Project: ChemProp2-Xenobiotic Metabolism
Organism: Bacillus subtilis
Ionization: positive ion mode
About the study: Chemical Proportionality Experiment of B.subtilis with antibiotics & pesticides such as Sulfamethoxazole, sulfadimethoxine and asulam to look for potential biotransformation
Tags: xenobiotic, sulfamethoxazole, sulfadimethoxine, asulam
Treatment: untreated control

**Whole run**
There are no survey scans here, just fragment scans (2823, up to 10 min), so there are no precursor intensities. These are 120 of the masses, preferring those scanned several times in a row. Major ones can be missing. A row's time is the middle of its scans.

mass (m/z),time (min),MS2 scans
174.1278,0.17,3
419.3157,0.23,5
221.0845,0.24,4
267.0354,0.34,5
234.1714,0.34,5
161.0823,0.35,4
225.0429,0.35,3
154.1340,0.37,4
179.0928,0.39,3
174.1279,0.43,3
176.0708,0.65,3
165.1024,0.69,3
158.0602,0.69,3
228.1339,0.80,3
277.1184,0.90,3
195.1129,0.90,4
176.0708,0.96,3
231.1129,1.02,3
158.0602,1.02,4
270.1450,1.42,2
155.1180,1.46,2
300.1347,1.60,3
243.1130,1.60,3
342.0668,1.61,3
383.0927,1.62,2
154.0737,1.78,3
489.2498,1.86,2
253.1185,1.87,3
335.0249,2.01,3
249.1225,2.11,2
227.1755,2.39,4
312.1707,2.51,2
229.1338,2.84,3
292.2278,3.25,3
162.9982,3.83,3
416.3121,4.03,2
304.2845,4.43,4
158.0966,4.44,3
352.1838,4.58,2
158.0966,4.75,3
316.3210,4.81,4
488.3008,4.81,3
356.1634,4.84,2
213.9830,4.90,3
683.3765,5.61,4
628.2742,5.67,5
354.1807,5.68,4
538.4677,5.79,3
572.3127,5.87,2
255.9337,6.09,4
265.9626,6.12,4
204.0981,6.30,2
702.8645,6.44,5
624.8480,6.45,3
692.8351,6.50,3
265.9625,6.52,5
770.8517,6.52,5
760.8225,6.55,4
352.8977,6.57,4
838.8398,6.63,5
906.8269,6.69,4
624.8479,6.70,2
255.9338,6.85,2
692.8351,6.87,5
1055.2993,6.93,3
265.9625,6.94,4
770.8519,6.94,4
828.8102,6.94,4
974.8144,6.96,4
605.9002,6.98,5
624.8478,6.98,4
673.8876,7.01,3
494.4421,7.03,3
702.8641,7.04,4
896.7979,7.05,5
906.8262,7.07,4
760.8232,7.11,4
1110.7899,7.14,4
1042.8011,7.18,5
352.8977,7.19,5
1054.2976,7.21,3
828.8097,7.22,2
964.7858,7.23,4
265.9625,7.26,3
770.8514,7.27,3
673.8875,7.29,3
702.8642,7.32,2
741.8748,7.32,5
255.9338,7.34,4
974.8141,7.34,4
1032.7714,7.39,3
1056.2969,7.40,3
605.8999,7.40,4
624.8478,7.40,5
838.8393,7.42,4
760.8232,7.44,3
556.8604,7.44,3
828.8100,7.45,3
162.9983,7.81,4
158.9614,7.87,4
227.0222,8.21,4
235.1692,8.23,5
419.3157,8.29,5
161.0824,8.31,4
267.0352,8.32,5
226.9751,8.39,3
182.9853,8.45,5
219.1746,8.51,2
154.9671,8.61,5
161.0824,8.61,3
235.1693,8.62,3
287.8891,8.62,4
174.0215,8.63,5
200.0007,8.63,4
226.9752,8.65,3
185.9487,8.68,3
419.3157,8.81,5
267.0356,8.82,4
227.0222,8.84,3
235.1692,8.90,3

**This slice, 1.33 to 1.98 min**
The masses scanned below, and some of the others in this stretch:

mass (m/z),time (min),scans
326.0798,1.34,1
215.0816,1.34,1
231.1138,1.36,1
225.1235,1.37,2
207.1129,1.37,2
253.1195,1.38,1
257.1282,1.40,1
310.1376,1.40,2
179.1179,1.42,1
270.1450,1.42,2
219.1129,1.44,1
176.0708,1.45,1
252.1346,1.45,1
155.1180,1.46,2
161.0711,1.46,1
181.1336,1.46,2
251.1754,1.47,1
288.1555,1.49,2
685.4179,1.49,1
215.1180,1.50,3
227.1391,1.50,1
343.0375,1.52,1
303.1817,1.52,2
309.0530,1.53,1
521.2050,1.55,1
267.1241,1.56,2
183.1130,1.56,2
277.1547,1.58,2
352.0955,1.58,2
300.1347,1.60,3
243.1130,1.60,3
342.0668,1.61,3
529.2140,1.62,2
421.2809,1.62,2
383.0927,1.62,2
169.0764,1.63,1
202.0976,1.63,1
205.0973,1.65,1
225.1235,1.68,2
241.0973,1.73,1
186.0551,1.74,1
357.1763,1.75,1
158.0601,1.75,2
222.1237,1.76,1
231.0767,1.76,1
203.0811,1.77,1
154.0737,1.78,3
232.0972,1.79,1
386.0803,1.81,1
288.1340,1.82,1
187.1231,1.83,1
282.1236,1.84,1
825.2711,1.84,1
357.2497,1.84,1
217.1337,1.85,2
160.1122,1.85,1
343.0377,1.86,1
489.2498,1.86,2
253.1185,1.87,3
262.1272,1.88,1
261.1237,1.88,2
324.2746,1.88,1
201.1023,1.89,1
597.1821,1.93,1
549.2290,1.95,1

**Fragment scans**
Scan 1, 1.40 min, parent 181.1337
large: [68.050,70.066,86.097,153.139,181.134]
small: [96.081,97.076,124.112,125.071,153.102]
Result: Composition C10H17N2O+; not identified further. Estimated probability 0.97.
Annotated peaks:
  68.050 = C4H6N+
  70.066 = C4H8N+
  86.097 = C5H12N+
  96.081 = C6H10N+
  97.076 = C5H9N2+
  124.112 = C8H14N+
  125.071 = C6H9N2O+
  153.102 = C8H13N2O+
  153.139 = C9H17N2+
  181.134 = precursor

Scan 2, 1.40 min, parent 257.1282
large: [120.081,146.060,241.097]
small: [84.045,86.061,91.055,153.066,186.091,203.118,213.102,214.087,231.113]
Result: Tentative formulas, best first: C15H17N2O2+, score 0.54. Top candidate: [M+H]+ of C15H16N2O2. If C15H17N2O2+: fragments: 241.097 C14H13N2O2+, 231.113 C13H15N2O2+, 214.087 C13H12NO2+, 213.102 C13H13N2O+, 203.118 C12H15N2O+, 186.091 C12H12NO+, 153.066 C7H9N2O2+, 146.060 C9H8NO+, 120.081 C8H10N+, 91.055 C7H7+, 86.061 C4H8NO+, 84.045 C4H6NO+.

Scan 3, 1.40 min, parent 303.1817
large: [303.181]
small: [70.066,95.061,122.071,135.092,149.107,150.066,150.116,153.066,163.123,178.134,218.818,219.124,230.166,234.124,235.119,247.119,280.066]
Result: Ion C16H23N4O2+, likely [M+H]+ of C16H22N4O2; structure open. Estimated probability 0.98.
Candidates for C16H22N4O2 [M+H]+, with the chance of each:
  0.07 C=CC(C)(C)c1[nH]cnc1CC1NC(=O)C2CCCN2C1=O (in silico)
  0.07 CC(C)=CCc1ncc(CC2N=C(O)C3CCCN3C2=O)[nH]1 (in silico)
  0.06 Viridamine, CC(C)=CCc1ncc(C=C2N=C(O)C(C(C)C)N=C2O)[nH]1
  0.80 not listed
Annotated peaks:
  70.066 = C4H8N+
  95.061 = C5H7N2+
  122.071 = C6H8N3+
  135.092 = C8H11N2+
  149.107 = C9H13N2+
  150.066 = C7H8N3O+
  150.116 = C9H14N2+•
  153.066 = C7H9N2O2+
  163.123 = C10H15N2+
  178.134 = C10H16N3+
  219.124 = C11H15N4O+
  230.166 = C14H20N3+
  234.124 = C12H16N3O2+
  235.119 = C11H15N4O2+
  247.119 = C12H15N4O2+
  303.181 = precursor

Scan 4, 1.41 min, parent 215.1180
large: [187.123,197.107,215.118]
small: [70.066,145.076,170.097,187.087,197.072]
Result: Composition C13H15N2O+; not identified further. Estimated probability 0.99.
Annotated peaks:
  70.066 = C4H8N+
  145.076 = C9H9N2+
  170.097 = C12H12N+
  187.087 = C11H11N2O+
  187.123 = C12H15N2+
  197.107 = C13H13N2+
  215.118 = precursor

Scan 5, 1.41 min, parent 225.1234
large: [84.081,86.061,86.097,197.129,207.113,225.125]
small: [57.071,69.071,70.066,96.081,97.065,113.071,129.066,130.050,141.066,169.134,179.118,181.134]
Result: Composition C11H17N2O3+; not identified further. Estimated probability 0.99.
Annotated peaks:
  57.071 = C4H9+
  69.071 = C5H9+
  70.066 = C4H8N+
  84.081 = C5H10N+
  86.061 = C4H8NO+
  86.097 = C5H12N+
  96.081 = C6H10N+
  97.065 = C6H9O+
  113.071 = C5H9N2O+
  129.066 = C5H9N2O2+
  130.050 = C5H8NO3+
  141.066 = C6H9N2O2+
  169.134 = C9H17N2O+
  179.118 = C10H15N2O+
  181.134 = C10H17N2O+
  197.129 = C10H17N2O2+
  207.113 = C11H15N2O2+
  225.125 = precursor

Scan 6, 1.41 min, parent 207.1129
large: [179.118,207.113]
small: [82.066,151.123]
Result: Composition C11H15N2O2+; not identified further. Estimated probability 0.99.
Candidates for C11H16N2O3 [M+H-H2O]+, with the chance of each:
  0.13 O=C(O)C1CCCN1C(=O)C1=NCCCC1 (in silico)
  0.87 not listed
Annotated peaks:
  82.066 = C5H8N+
  151.123 = C9H15N2+
  179.118 = C10H15N2O+
  207.113 = precursor

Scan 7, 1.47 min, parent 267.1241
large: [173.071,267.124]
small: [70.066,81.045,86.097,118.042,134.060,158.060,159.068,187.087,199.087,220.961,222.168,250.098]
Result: Composition C15H15N4O+; not identified further. Estimated probability 0.94.
Candidates for C15H14N4O [M+H]+, with the chance of each:
  0.18 2-[2-(1H-imidazol-5-yl)ethyliminomethyl]quinolin-8-ol, Oc1cccc2ccc(C=NCCc3cnc[nH]3)nc12
  0.82 not listed
Annotated peaks:
  70.066 = C4H8N+
  81.045 = C4H5N2+
  134.060 = C8H8NO+
  158.060 = C10H8NO+
  173.071 = C10H9N2O+
  187.087 = C11H11N2O+
  199.087 = C12H11N2O+
  250.098 = C15H12N3O+
  267.124 = precursor

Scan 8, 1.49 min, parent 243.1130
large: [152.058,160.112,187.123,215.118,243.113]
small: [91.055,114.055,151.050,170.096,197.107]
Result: Composition C14H15N2O2+; not identified further. Estimated probability 1.00.
Annotated peaks:
  91.055 = C7H7+
  114.055 = C5H8NO2+
  151.050 = C7H7N2O2+
  152.058 = C7H8N2O2+•
  160.112 = C11H14N+
  170.096 = C12H12N+
  187.123 = C12H15N2+
  197.107 = C13H13N2+
  215.118 = C13H15N2O+
  243.113 = precursor

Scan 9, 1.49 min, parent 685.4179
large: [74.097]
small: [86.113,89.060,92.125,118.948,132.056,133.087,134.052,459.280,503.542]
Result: Low-mass fragments fit 132.056 C7H6N3+, 89.060 C4H9O2+.

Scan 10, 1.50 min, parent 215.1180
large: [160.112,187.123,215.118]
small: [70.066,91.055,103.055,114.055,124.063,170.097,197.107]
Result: Composition C13H15N2O+; not identified further. Estimated probability 0.97.
Annotated peaks:
  70.066 = C4H8N+
  91.055 = C7H7+
  103.055 = C8H7+
  160.112 = C11H14N+
  170.097 = C12H12N+
  187.123 = C12H15N2+
  197.107 = C13H13N2+
  215.118 = precursor

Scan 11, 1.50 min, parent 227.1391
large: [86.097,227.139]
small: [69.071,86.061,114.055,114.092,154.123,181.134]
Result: Ion C11H19N2O3+, likely [M+H]+ of C11H18N2O3; structure open. Estimated probability 0.83.
Candidates for C11H18N2O3 [M+H]+, with the chance of each:
  0.15 cyclo(L-Leu-L-4-Hyp), CC(C)CC1NC(=O)C2CC(O)CN2C1=O
  0.11 CC(C)CC1NC(=O)C2C(O)CCN2C1=O
  0.06 CCC(C)C1NC(=O)C2CC(O)CN2C1=O
  0.04 CCC(C)C1NC(=O)C2C(O)CCN2C1=O
  0.03 CC(C)CC1N=C(O)C2CCC(O)N2C1=O
  0.61 not listed
Annotated peaks:
  69.071 = C5H9+
  86.061 = C4H8NO+
  86.097 = C5H12N+
  114.055 = C5H8NO2+
  114.092 = C6H12NO+
  154.123 = C9H16NO+
  181.134 = C10H17N2O+
  227.139 = precursor

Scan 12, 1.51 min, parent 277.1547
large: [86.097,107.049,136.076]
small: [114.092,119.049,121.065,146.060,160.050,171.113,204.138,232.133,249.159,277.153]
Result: Neutral formula C15H20N2O3 ([M+H]+); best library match Cyclo(Tyr-Leu), SMILES CC(C)CC1NC(=O)C(Cc2ccc(O)cc2)NC1=O. Regioisomers cannot be ruled out by MS2.
Annotated peaks:
  86.097 = C5H12N+
  107.049 = C7H7O+
  114.092 = C6H12NO+
  119.049 = C8H7O+
  121.065 = C8H9O+
  136.076 = C8H10NO+
  171.113 = C8H15N2O2+
  204.138 = C13H18NO+
  232.133 = C14H18NO2+
  249.159 = C14H21N2O2+
  277.153 = precursor

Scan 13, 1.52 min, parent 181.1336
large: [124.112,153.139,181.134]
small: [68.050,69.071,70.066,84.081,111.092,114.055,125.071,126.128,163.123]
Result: Composition C10H17N2O+; not identified further. Estimated probability 1.00.
Annotated peaks:
  68.050 = C4H6N+
  69.071 = C5H9+
  70.066 = C4H8N+
  84.081 = C5H10N+
  111.092 = C6H11N2+
  124.112 = C8H14N+
  125.071 = C6H9N2O+
  126.128 = C8H16N+
  153.139 = C9H17N2+
  163.123 = C10H15N2+
  181.134 = precursor

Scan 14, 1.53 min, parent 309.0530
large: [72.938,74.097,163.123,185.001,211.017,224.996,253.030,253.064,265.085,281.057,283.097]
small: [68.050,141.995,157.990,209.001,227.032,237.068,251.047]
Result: Probably not a sample metabolite as such: iron adduct ion, FeC12H17N2O4+. Estimated probability 0.80.

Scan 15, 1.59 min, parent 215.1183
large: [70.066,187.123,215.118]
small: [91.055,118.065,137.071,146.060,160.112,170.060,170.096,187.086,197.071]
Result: Composition C13H15N2O+; not identified further. May be an in-source fragment. Estimated probability 0.99.
Annotated peaks:
  70.066 = C4H8N+
  91.055 = C7H7+
  118.065 = C8H8N+
  137.071 = C7H9N2O+
  146.060 = C9H8NO+
  160.112 = C11H14N+
  170.060 = C11H8NO+
  170.096 = C12H12N+
  187.086 = C11H11N2O+
  187.123 = C12H15N2+
  215.118 = precursor

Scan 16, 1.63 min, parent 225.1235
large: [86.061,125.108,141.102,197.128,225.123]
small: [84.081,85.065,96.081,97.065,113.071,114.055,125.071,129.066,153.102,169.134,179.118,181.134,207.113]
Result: Composition C11H17N2O3+; not identified further. Estimated probability 0.98.
Annotated peaks:
  84.081 = C5H10N+
  85.065 = C5H9O+
  86.061 = C4H8NO+
  96.081 = C6H10N+
  97.065 = C6H9O+
  113.071 = C5H9N2O+
  114.055 = C5H8NO2+
  125.071 = C6H9N2O+
  125.108 = C7H13N2+
  129.066 = C5H9N2O2+
  141.102 = C7H13N2O+
  153.102 = C8H13N2O+
  169.134 = C9H17N2O+
  179.118 = C10H15N2O+
  181.134 = C10H17N2O+
  197.128 = C10H17N2O2+
  207.113 = C11H15N2O2+
  225.123 = precursor

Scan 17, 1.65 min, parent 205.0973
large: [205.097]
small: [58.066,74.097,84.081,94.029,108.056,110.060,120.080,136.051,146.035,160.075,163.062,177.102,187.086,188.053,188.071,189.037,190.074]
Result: Composition C11H13N2O2+; not identified further.

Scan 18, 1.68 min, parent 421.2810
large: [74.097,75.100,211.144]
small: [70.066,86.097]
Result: Composition C22H37N4O4+; not identified further. Estimated probability 0.98. Class: Carboxylic acids and derivatives.
Annotated peaks:
  70.066 = C4H8N+
  74.097 = C4H12N+
  86.097 = C5H12N+
  211.144 = C11H19N2O2+

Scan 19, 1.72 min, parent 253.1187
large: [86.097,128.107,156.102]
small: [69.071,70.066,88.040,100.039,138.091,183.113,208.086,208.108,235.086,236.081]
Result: Composition C12H17N2O4+; not identified further. Estimated probability 0.98.
Annotated peaks:
  69.071 = C5H9+
  70.066 = C4H8N+
  86.097 = C5H12N+
  88.040 = C3H6NO2+
  100.039 = C4H6NO2+
  128.107 = C7H14NO+
  138.091 = C8H12NO+
  156.102 = C8H14NO2+
  183.113 = C9H15N2O2+

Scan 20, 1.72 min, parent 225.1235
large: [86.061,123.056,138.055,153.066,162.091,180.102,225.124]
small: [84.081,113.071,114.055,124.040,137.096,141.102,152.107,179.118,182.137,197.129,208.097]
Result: Composition C11H17N2O3+; not identified further. Estimated probability 0.99.
Annotated peaks:
  84.081 = C5H10N+
  86.061 = C4H8NO+
  113.071 = C5H9N2O+
  114.055 = C5H8NO2+
  123.056 = C6H7N2O+
  124.040 = C6H6NO2+
  137.096 = C9H13O+
  138.055 = C7H8NO2+
  141.102 = C7H13N2O+
  152.107 = C9H14NO+
  153.066 = C7H9N2O2+
  162.091 = C10H12NO+
  179.118 = C10H15N2O+
  180.102 = C10H14NO2+
  197.129 = C10H17N2O2+
  208.097 = C11H14NO3+
  225.124 = precursor

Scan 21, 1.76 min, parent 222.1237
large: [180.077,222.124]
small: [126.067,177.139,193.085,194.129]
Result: Tentative composition C11H16N3O2+. Estimated probability 0.67.
Annotated peaks:
  126.067 = C5H8N3O+
  180.077 = C8H10N3O2+
  194.129 = C10H16N3O+
  222.124 = precursor

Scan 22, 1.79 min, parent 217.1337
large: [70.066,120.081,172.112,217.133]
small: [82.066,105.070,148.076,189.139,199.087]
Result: Composition C13H17N2O+; not identified further. May be an in-source fragment. Estimated probability 1.00.
Annotated peaks:
  70.066 = C4H8N+
  82.066 = C5H8N+
  105.070 = C8H9+
  120.081 = C8H10N+
  148.076 = C9H10NO+
  172.112 = C12H14N+
  189.139 = C12H17N2+
  217.133 = precursor

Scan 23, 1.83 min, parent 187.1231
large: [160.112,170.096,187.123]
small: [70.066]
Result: Composition C12H15N2+; not identified further. Estimated probability 1.00.
Annotated peaks:
  70.066 = C4H8N+
  160.112 = C11H14N+
  170.096 = C12H12N+
  187.123 = precursor

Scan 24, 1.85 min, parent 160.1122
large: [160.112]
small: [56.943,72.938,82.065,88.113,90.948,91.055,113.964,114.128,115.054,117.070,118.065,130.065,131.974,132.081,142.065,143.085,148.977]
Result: Composition C11H14N+; not identified further.

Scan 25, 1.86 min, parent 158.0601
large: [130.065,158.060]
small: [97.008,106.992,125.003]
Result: Tentatively Indole-3-acetic acid, O=C(O)Cc1c[nH]c2ccccc12 (C10H9NO2, [M+H-H2O]+). Estimated probability 0.59. Class: Indoles and derivatives.
Candidates for C10H9NO2 [M+H-H2O]+, with the chance of each:
  0.59 Indole-3-acetic acid, O=C(O)Cc1c[nH]c2ccccc12
  0.41 not listed
Annotated peaks:
  130.065 = C9H8N+
  158.060 = precursor

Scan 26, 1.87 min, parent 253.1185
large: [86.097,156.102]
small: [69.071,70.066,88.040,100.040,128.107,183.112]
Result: Composition C12H17N2O4+; not identified further. Estimated probability 0.98. Class: Carboxylic acids and derivatives.
Annotated peaks:
  69.071 = C5H9+
  70.066 = C4H8N+
  86.097 = C5H12N+
  88.040 = C3H6NO2+
  100.040 = C4H6NO2+
  128.107 = C7H14NO+
  156.102 = C8H14NO2+
  183.112 = C9H15N2O2+

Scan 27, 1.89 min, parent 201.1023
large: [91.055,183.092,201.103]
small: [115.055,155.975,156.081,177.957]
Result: Ion C12H13N2O+, likely [M+H]+ of C12H12N2O; structure open. Estimated probability 0.96.
Candidates for C12H12N2O [M+H]+, with the chance of each:
  0.18 1-(1H-imidazol-5-yl)-3-phenylpropan-1-one, O=C(CCc1ccccc1)c1cnc[nH]1
  0.82 not listed
Annotated peaks:
  91.055 = C7H7+
  115.055 = C9H7+
  156.081 = C11H10N+
  183.092 = C12H11N2+
  201.103 = precursor

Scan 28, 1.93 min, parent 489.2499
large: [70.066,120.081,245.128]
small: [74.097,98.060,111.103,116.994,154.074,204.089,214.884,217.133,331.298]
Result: Composition C28H33N4O4+; not identified further. Estimated probability 1.00.
Annotated peaks:
  70.066 = C4H8N+
  74.097 = C4H12N+
  98.060 = C5H8NO+
  116.994 = C2HN2O4+
  120.081 = C8H10N+
  217.133 = C13H17N2O+
  245.128 = C14H17N2O2+

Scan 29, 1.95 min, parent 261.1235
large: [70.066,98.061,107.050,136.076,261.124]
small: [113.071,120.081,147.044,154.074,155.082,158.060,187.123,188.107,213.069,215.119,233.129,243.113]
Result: cyclo(tyrosyl-prolyl), C14H16N2O3, [M+H]+, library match (level 2). SMILES O=C1C(Cc2ccc(O)cc2)N=C(O)C2CCCN12 A positional isomer or stereoisomer could give the same spectrum.
Annotated peaks:
  70.066 = C4H8N+ pyrrolinium (proline/pyrrolidine immonium)
  98.061 = C5H8NO+
  107.050 = C7H7O+ hydroxybenzyl
  113.071 = C5H9N2O+
  136.076 = C8H10NO+ tyrosine immonium
  147.044 = C9H7O2+
  155.082 = C7H11N2O2+ (piece *C1N=C(O)C2CCCN2C1=O)
  188.107 = C12H14NO+
  233.129 = C13H17N2O2+
  261.124 = precursor

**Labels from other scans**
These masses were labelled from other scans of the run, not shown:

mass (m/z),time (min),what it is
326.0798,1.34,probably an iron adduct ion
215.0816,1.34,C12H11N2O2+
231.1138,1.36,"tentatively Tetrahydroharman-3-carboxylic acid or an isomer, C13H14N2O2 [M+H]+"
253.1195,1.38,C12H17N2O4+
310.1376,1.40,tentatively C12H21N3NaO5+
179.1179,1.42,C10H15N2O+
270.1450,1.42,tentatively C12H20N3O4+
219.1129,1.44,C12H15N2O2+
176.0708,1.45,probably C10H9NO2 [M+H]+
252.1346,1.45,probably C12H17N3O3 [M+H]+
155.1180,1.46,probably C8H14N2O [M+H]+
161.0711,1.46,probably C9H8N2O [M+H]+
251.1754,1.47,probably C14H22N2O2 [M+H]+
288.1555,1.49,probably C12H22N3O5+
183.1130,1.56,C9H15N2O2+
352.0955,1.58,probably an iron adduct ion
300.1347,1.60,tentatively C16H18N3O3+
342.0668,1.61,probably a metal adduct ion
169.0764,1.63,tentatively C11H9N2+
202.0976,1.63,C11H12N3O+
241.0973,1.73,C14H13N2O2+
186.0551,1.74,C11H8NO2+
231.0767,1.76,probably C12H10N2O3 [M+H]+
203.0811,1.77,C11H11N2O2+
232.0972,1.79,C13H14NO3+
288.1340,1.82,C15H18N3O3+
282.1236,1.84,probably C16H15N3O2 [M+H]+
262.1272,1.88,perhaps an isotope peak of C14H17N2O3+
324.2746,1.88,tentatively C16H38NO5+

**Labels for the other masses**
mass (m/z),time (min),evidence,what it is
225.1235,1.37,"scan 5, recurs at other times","C11H17N2O3+ (perhaps background, or a peak's tail)"
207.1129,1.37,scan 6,C11H15N2O2+
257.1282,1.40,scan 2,not assigned
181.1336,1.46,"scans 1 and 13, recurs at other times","C10H17N2O+ (perhaps background, or a peak's tail)"
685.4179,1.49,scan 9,not assigned
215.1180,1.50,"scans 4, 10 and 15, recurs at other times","C13H15N2O+ (perhaps background, or a peak's tail)"
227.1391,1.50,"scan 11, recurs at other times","probably C11H18N2O3 [M+H]+ (perhaps background, or a peak's tail)"
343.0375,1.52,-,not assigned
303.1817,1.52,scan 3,probably C16H22N4O2 [M+H]+
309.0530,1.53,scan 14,probably an iron adduct ion
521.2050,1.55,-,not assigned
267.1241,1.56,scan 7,C15H15N4O+
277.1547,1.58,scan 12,"putatively Cyclo(Tyr-Leu) or an isomer, C15H20N2O3 [M+H]+"
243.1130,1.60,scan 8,C14H15N2O2+
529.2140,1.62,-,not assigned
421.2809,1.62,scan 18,C22H37N4O4+
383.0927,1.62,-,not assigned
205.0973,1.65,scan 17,probably C11H13N2O2+
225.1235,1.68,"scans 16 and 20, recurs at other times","C11H17N2O3+ (perhaps background, or a peak's tail)"
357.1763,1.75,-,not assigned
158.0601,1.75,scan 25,"tentatively Indole-3-acetic acid, C10H9NO2 [M+H-H2O]+"
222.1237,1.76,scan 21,tentatively C11H16N3O2+
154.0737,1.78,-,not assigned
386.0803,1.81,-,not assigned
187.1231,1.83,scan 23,C12H15N2+
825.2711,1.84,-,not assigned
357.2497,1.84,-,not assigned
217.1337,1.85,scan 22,C13H17N2O+
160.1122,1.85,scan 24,probably C11H14N+
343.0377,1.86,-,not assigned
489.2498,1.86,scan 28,C28H33N4O4+
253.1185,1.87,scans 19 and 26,C12H17N2O4+
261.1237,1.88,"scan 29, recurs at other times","putatively cyclo(tyrosyl-prolyl), C14H16N2O3 [M+H]+ (perhaps background, or a peak's tail)"
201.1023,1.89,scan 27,probably C12H12N2O [M+H]+
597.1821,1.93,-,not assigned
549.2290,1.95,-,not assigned